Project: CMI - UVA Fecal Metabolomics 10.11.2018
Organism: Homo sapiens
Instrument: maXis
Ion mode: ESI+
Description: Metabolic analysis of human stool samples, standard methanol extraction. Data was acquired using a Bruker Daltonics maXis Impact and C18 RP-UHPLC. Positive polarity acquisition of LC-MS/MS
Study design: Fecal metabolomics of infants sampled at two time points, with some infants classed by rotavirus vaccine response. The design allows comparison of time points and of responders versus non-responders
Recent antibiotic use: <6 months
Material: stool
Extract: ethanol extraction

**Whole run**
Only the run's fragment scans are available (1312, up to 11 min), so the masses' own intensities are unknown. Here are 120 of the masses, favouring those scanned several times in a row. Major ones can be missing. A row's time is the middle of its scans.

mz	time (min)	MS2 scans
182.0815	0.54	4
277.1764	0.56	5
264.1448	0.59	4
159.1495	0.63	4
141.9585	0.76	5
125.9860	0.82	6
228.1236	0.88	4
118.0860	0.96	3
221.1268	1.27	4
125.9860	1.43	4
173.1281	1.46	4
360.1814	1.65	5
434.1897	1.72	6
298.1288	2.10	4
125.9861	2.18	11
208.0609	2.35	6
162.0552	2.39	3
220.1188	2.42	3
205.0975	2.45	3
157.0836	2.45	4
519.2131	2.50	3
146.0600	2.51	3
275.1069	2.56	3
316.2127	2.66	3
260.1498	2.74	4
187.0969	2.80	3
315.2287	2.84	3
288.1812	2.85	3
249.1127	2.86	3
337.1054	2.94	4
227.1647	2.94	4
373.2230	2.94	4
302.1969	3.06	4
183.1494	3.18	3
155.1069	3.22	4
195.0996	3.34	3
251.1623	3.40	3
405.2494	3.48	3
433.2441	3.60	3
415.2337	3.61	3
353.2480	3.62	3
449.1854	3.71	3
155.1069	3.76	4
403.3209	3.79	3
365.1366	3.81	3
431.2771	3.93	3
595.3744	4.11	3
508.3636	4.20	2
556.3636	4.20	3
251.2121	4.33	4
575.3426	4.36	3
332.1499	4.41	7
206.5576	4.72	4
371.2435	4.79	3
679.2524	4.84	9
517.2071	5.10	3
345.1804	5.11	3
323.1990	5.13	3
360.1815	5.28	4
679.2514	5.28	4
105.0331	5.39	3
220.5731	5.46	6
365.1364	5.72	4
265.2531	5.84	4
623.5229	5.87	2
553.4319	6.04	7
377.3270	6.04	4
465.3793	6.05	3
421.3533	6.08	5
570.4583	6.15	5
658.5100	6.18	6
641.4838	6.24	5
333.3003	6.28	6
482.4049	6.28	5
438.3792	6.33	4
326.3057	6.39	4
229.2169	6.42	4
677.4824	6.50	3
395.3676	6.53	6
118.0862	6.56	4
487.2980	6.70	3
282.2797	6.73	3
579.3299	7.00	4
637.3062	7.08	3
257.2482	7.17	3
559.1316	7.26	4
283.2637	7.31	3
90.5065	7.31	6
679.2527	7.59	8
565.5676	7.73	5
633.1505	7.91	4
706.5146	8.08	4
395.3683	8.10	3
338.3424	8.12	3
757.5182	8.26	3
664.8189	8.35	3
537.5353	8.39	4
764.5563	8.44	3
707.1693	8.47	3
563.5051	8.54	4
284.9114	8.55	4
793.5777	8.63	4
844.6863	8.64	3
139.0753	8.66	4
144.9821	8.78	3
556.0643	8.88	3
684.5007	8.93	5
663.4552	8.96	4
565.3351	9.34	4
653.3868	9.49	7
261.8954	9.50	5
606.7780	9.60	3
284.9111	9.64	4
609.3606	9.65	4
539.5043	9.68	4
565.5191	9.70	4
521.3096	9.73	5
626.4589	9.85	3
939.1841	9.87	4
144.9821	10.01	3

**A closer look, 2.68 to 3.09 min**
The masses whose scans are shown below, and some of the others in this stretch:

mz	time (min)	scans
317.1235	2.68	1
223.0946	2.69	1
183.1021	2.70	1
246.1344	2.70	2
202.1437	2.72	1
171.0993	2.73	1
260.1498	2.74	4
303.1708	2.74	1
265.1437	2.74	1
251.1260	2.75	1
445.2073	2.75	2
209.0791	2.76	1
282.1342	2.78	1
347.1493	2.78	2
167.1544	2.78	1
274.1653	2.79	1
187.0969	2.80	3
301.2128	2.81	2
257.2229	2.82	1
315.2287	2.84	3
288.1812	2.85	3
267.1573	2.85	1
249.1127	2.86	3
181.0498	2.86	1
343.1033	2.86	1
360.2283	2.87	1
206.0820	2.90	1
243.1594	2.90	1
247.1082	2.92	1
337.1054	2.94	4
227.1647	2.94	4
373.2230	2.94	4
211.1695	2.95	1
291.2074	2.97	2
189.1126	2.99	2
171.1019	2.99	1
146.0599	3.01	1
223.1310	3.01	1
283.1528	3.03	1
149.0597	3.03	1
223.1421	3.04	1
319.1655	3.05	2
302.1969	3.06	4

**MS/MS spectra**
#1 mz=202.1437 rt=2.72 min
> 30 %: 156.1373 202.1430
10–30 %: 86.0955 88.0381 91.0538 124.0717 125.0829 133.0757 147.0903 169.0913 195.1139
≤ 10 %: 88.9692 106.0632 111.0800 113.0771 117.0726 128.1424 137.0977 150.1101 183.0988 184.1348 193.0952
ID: Best ion formula, uncertain: C10H20NO3+.

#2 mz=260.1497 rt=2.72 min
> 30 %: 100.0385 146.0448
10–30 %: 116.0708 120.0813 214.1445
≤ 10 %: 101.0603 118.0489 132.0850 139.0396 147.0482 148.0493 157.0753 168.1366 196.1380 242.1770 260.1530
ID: C12H22NO5+; most likely C12H21NO5 as [M+H]+. No structure assigned. This scan alone may not settle the call.
Fragment ions:
- 100.0385 C4H6NO2+ (loss of C8H16O3)
- 116.0708 C5H10NO2+ (loss of C7H12O3)
- 120.0813 C8H10N+
- 139.0396 C7H7O3+
- 146.0448 C5H8NO4+ (loss of C7H14O)
- 214.1445 C11H20NO3+ (loss of CH2O2)

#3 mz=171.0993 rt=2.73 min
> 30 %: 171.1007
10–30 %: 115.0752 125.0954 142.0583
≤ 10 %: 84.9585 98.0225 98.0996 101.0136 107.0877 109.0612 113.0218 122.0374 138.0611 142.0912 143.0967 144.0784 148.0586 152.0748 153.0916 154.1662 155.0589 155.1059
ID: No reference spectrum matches. Formula: undetermined. Fragments with one fitting formula: 115.0752 C6H11O2+.

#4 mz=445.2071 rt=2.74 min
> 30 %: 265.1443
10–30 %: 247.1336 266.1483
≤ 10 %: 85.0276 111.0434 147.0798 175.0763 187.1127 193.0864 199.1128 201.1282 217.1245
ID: Level 2: C21H32O10 | [M+H]+ | CC(C=CC1(O)C2(C)COC1(C)CC(OC1OC(CO)C(O)C(O)C1O)C2)=CC(=O)O A positional isomer or stereoisomer could give the same spectrum.
Fragment ions:
- 85.0276 C4H5O2+
- 111.0434 C6H7O2+
- 147.0798 C10H11O+
- 175.0763 C11H11O2+
- 187.1127 C13H15O+
- 193.0864 C11H13O3+
- 199.1128 C14H15O+
- 201.1282 C14H17O+
- 247.1336 C15H19O3+ (loss of C6H14O7)
- 265.1443 C15H21O4+ (loss of C6H12O6)

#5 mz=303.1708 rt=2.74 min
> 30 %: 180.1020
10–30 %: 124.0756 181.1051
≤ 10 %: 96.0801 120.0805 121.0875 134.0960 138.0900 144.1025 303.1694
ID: Best ion formula, uncertain: C17H23N2O3+.
Fragment ions:
- 96.0801 C6H10N+
- 120.0805 C8H10N+ (loss of C9H13NO3)
- 124.0756 C7H10NO+ (loss of C10H13NO2)
- 144.1025 C7H14NO2+ (loss of C10H9NO)
- 180.1020 C10H14NO2+ (loss of C7H9NO)
- 303.1694 precursor

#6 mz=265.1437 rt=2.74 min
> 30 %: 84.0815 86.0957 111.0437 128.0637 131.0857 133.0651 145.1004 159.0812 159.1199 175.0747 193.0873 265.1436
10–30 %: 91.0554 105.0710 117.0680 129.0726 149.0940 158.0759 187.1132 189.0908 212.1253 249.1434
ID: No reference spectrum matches. Formula: undetermined. Fragments with one fitting formula: 131.0857 C10H11+, 111.0437 C6H7O2+.

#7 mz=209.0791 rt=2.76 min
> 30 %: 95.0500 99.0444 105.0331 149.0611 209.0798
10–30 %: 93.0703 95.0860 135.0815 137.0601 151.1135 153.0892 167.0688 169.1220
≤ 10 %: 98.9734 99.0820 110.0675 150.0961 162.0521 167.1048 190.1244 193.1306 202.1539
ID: Best ion formula, uncertain: C9H14NaO4+.
Fragment ions:
- 93.0703 C7H9+ (loss of C2H5NaO4)
- 95.0500 C6H7O+ (loss of C3H7NaO3)
- 95.0860 C7H11+ (loss of C2H3NaO4)
- 99.0444 C5H7O2+ (loss of C4H7NaO2)
- 105.0331 C7H5O+
- 135.0815 C9H11O+
- 137.0601 C8H9O2+
- 153.0892 C7H14NaO2+ (loss of C2O2)
- 167.0688 C7H12NaO3+ (loss of C2H2O)
- 209.0798 precursor

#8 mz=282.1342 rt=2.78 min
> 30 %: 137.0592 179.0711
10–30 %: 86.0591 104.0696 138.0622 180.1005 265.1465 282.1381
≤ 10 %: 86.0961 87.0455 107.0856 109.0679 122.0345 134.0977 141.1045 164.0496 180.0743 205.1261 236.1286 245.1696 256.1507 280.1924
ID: C14H20NO5+; most likely C14H19NO5 as [M+H]+. No structure assigned.
Fragment ions:
- 86.0591 C4H8NO+ (loss of C10H12O4)
- 86.0961 C5H12N+ (loss of C9H8O5)
- 104.0696 C4H10NO2+ (loss of C10H10O3)
- 107.0856 C8H11+ (loss of C6H9NO5)
- 137.0592 C8H9O2+ (loss of C6H11NO3)
- 179.0711 C10H11O3+ (loss of C4H9NO2)
- 236.1286 C13H18NO3+ (loss of CH2O2)
Chance of each structure for C14H19NO5 [M+H]+:
- COc1cc(CCC(=O)NCCCC(=O)O)ccc1O, p=0.20
- COc1cc(CNC(=O)CCCCC(=O)O)ccc1O (in silico), p=0.04
- other, p=0.76

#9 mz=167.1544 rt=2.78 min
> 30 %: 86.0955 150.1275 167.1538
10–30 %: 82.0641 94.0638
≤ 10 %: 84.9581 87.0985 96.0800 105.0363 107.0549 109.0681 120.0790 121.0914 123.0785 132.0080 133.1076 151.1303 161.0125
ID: Composition C10H19N2+; not identified further. This scan alone may not settle the call.
Fragment ions:
- 86.0955 C5H12N+ (loss of C5H7N)
- 96.0800 C6H10N+ (loss of C4H9N)
- 150.1275 C10H16N+ (loss of NH3)
- 167.1538 precursor

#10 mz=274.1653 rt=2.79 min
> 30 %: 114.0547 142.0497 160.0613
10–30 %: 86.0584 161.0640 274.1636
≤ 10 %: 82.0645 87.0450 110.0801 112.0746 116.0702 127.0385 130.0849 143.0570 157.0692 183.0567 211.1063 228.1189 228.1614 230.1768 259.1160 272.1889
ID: C13H24NO5+; most likely C13H23NO5 as [M+H]+. No structure assigned. Class: Carboxylic acids and derivatives.
Fragment ions:
- 82.0645 C5H8N+ (loss of C8H16O5)
- 87.0450 C4H7O2+ (loss of C9H17NO3)
- 114.0547 C5H8NO2+ (loss of C8H16O3)
- 116.0702 C5H10NO2+ (loss of C8H14O3)
- 142.0497 C6H8NO3+ (loss of C7H16O2)
- 160.0613 C6H10NO4+ (loss of C7H14O)
- 274.1636 precursor
Chance of each structure for C13H23NO5 [M+H]+:
- CCCCCC(=O)CC(NCCCC(=O)O)C(=O)O (in silico), p=0.21
- other, p=0.79

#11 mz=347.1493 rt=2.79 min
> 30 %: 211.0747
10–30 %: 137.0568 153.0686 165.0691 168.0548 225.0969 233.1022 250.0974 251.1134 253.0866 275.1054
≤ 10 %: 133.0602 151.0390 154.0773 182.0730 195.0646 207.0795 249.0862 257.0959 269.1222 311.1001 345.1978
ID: Best ion formula, uncertain: C19H23O6+.
Fragment ions:
- 151.0390 C8H7O3+ (loss of C11H16O3)
- 165.0691 C13H9+ (loss of C6H14O6)
- 195.0646 C10H11O4+ (loss of C9H12O2)
- 211.0747 C14H11O2+ (loss of C5H12O4)
- 233.1022 C10H17O6+ (loss of C9H6)
- 253.0866 C16H13O3+
- 257.0959 C19H13O+
Chance of each structure for C19H22O6 [M+H]+:
- Oc1ccc2cc1-c1cc(ccc1O)CC(O)C(O)CC(O)C(O)C2, p=0.10
- Oc1ccc2cc1-c1cc(ccc1O)CC(O)C(O)C(O)CC(O)C2, p=0.03
- other, p=0.87

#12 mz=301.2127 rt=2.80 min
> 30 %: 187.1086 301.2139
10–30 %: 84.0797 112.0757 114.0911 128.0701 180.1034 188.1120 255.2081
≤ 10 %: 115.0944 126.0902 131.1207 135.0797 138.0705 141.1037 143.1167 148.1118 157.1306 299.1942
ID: Best ion formula, uncertain: C15H29N2O4+. This scan alone may not settle the call.
Fragment ions:
- 112.0757 C6H10NO+ (loss of C9H19NO3)
- 114.0911 C6H12NO+ (loss of C9H17NO3)
- 128.0701 C6H10NO2+ (loss of C9H19NO2)
- 148.1118 C10H14N+
- 187.1086 C8H15N2O3+ (loss of C7H14O)
- 301.2139 precursor

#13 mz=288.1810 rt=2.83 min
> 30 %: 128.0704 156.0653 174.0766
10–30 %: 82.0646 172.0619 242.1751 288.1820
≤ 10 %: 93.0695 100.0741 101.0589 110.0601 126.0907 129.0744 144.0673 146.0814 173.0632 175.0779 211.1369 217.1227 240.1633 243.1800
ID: C14H26NO5+; most likely C14H25NO5 as [M+H]+. No structure assigned. Class: Carboxylic acids and derivatives.
Fragment ions:
- 82.0646 C5H8N+
- 101.0589 C5H9O2+ (loss of C9H17NO3)
- 110.0601 C6H8NO+ (loss of C8H18O4)
- 128.0704 C6H10NO2+ (loss of C8H16O3)
- 156.0653 C7H10NO3+ (loss of C7H16O2)
- 174.0766 C7H12NO4+ (loss of C7H14O)
- 242.1751 C13H24NO3+ (loss of CH2O2)
- 288.1820 precursor

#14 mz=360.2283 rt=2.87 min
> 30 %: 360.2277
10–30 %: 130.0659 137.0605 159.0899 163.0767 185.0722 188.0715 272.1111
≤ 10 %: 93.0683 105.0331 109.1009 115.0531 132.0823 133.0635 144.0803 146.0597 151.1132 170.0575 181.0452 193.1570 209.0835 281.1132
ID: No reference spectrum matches. Formula: undetermined. Fragments with one fitting formula: 144.0803 C10H10N+, 109.1009 C8H13+.

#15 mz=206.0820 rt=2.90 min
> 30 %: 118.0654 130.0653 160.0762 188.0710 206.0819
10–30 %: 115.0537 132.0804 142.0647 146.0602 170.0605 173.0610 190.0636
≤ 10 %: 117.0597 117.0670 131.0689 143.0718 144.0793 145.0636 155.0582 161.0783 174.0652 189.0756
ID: [M+H]+, C11H11NO3, O=C(O)C(O)Cc1c[nH]c2ccccc12, Indolelactic acid [level 2]. (Indoles and derivatives).
Fragment ions:
- 115.0537 C9H7+ (loss of C2H5NO3)
- 118.0654 C8H8N+ from *c1c[nH]c2ccccc12
- 130.0653 C9H8N+ indolylmethyl (quinolinium)
- 132.0804 C9H10N+ from *Cc1c[nH]c2ccccc12
- 142.0647 C10H8N+ (loss of CH2O2 + H2O)
- 146.0602 C9H8NO+ (loss of C2H4O2)
- 160.0762 C10H10NO+ (loss of CH2O2)
- 170.0605 C11H8NO+ (loss of 2 H2O)
- 188.0710 C11H10NO2+ (loss of H2O)
- 206.0819 precursor

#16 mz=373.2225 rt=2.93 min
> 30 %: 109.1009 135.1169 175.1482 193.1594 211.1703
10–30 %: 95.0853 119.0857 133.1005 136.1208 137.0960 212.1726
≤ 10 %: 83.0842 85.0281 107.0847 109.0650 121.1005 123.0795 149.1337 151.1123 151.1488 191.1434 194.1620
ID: Level 2: C19H32O7 | [M+H]+ | CC1=C(CCC(C)OC2OC(CO)C(O)C(O)C2O)C(C)(C)CC(=O)C1 No standard was run, so an isomer is possible.
Fragment ions:
- 85.0281 C4H5O2+
- 95.0853 C7H11+
- 107.0847 C8H11+
- 109.0650 C7H9O+
- 109.1009 C8H13+
- 119.0857 C9H11+
- 121.1005 C9H13+
- 123.0795 C8H11O+
- 133.1005 C10H13+
- 135.1169 C10H15+
- 137.0960 C9H13O+
- 151.1123 C10H15O+
- 151.1488 C11H19+
- 175.1482 C13H19+ (loss of C6H14O7)
- 193.1594 C13H21O+ (loss of C6H12O6)
- 211.1703 C13H23O2+ (loss of C6H10O5)

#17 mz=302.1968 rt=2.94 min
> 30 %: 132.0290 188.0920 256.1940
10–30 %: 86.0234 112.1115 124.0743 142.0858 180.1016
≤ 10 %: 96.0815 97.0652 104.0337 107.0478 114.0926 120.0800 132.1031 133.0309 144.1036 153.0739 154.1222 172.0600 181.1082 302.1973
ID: C15H28NO5+; most likely C15H27NO5 as [M+H]+. No structure assigned. Class: Carboxylic acids and derivatives.
Fragment ions:
- 86.0234 C3H4NO2+
- 96.0815 C6H10N+
- 97.0652 C6H9O+
- 104.0337 C3H6NO3+ (loss of C12H22O2)
- 112.1115 C7H14N+ (loss of C8H14O5)
- 120.0800 C8H10N+
- 132.0290 C4H6NO4+ (loss of C11H22O)
- 142.0858 C7H12NO2+ (loss of C8H16O3)
- 154.1222 C9H16NO+ (loss of C6H12O4)
- 172.0600 C7H10NO4+ (loss of C8H18O)
- 188.0920 C8H14NO4+ (loss of C7H14O)
- 302.1973 precursor

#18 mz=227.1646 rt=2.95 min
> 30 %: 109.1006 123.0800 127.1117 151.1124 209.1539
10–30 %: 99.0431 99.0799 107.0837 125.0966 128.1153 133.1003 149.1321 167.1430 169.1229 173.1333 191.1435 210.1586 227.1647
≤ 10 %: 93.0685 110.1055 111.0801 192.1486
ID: C13H23O3+; most likely C13H22O3 as [M+H]+. No structure assigned.
Fragment ions:
- 99.0431 C5H7O2+ (loss of C8H16O)
- 99.0799 C6H11O+ (loss of C7H12O2)
- 109.1006 C8H13+ (loss of C5H10O3)
- 111.0801 C7H11O+ (loss of C6H12O2)
- 123.0800 C8H11O+ (loss of C5H12O2)
- 125.0966 C8H13O+ (loss of C5H10O2)
- 127.1117 C8H15O+ (loss of C5H8O2)
- 133.1003 C10H13+
- 149.1321 C11H17+ (loss of C2H6O3)
- 151.1124 C10H15O+ (loss of C3H8O2)
- 167.1430 C11H19O+ (loss of C2H4O2)
- 169.1229 C10H17O2+ (loss of C3H6O)
- 173.1333 C13H17+ (loss of 3 H2O)
- 191.1435 C13H19O+ (loss of 2 H2O)
- 209.1539 C13H21O2+ (loss of H2O)
- 227.1647 precursor
Chance of each structure for C13H22O3 [M+H]+:
- 6,6-dimethyl-2,5,10-undecanetrione, CC(=O)CCCC(C)(C)C(=O)CCC(C)=O, p=0.19
- other, p=0.81

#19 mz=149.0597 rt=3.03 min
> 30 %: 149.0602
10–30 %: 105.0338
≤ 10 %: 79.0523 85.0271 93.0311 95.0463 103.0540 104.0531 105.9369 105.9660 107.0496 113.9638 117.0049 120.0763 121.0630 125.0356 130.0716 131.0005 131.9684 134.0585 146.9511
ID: C9H9O2+; most likely C9H8O2 as [M+H]+. No structure assigned.
Fragment ions:
- 103.0540 C8H7+ (loss of CH2O2)
- 105.0338 C7H5O+ (loss of C2H4O)
- 107.0496 C7H7O+ (loss of C2H2O)
- 149.0602 precursor
Chance of each structure for C9H8O2 [M+H]+:
- Cinnamic acid, O=C(O)C=Cc1ccccc1, p=0.19
- Vinyl benzoate, C=COC(=O)c1ccccc1, p=0.06
- other, p=0.75

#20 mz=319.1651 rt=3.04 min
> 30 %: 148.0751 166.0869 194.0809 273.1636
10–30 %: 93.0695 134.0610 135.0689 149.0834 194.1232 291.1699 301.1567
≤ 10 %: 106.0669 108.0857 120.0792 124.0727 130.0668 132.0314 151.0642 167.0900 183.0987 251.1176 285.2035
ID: C17H23N2O4+; most likely C17H22N2O4 as [M+H]+. No structure assigned. This scan alone may not settle the call.
Fragment ions:
- 93.0695 C7H9+
- 134.0610 C8H8NO+ (loss of C9H15NO3)
- 148.0751 C9H10NO+ (loss of C8H13NO3)
- 149.0834 C9H11NO+•
- 166.0869 C9H12NO2+ (loss of C8H11NO2)
- 194.0809 C10H12NO3+ (loss of C7H11NO)
- 251.1176 C16H15N2O+
- 291.1699 C16H23N2O3+ (loss of CO)
Chance of each structure for C17H22N2O4 [M+H]+:
- CCc1c(Cc2[nH]c(C(=O)O)c(C)c2CC)[nH]c(C(=O)O)c1C, p=0.17
- other, p=0.83

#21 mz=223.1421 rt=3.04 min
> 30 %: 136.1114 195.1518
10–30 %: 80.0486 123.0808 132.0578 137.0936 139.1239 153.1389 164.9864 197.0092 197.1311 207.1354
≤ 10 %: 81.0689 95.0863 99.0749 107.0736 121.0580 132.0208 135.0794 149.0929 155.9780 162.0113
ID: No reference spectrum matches. Formula: undetermined. Fragments with one fitting formula: 153.1389 C9H17N2+.

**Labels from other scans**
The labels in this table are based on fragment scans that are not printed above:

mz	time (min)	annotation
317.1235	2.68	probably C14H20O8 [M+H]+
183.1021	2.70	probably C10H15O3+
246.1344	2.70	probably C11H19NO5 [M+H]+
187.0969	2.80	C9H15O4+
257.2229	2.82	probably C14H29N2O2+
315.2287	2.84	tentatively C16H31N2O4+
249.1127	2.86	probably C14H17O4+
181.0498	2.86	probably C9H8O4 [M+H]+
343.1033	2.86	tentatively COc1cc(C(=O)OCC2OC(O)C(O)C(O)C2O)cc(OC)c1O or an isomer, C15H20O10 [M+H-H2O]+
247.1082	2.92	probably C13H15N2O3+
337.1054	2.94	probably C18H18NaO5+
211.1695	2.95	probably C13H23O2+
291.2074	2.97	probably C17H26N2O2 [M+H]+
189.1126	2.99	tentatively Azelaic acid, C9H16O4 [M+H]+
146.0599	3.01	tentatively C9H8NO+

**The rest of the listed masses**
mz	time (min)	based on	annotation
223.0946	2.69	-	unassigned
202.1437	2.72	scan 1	tentatively C10H20NO3+
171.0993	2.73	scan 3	unassigned
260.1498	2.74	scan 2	probably C12H21NO5 [M+H]+
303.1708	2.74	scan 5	tentatively C17H23N2O3+
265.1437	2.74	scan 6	unassigned
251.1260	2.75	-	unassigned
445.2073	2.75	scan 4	putatively CC(C=CC1(O)C2(C)COC1(C)CC(OC1OC(CO)C(O)C(O)C1O)C2)=CC(=O)O or an isomer, C21H32O10 [M+H]+
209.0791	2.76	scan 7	tentatively C9H14NaO4+
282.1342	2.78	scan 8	probably C14H19NO5 [M+H]+
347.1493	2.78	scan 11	tentatively C19H23O6+
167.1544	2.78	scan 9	probably C10H19N2+
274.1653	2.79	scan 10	probably C13H23NO5 [M+H]+
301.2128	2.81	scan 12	tentatively C15H29N2O4+
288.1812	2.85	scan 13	probably C14H25NO5 [M+H]+
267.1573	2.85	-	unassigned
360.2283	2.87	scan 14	unassigned
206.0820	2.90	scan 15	putatively Indolelactic acid, C11H11NO3 [M+H]+
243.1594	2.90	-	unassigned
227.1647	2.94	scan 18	probably C13H22O3 [M+H]+
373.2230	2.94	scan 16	putatively CC1=C(CCC(C)OC2OC(CO)C(O)C(O)C2O)C(C)(C)CC(=O)C1 or an isomer, C19H32O7 [M+H]+
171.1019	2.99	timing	probably [M+H-H2O]+ of the molecule that gives 189.1126 (tentatively Azelaic acid)
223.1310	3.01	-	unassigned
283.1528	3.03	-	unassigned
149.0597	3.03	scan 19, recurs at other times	probably C9H8O2 [M+H]+ (perhaps background, or a peak's tail)
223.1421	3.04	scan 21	unassigned
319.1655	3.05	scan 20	probably C17H22N2O4 [M+H]+
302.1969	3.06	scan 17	probably C15H27NO5 [M+H]+

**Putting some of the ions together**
- At 2.99 min, 2 masses probably come from one molecule, tentatively Azelaic acid (C9H16O4): 189.1126 [M+H]+ and 171.1019 [M+H-H2O]+.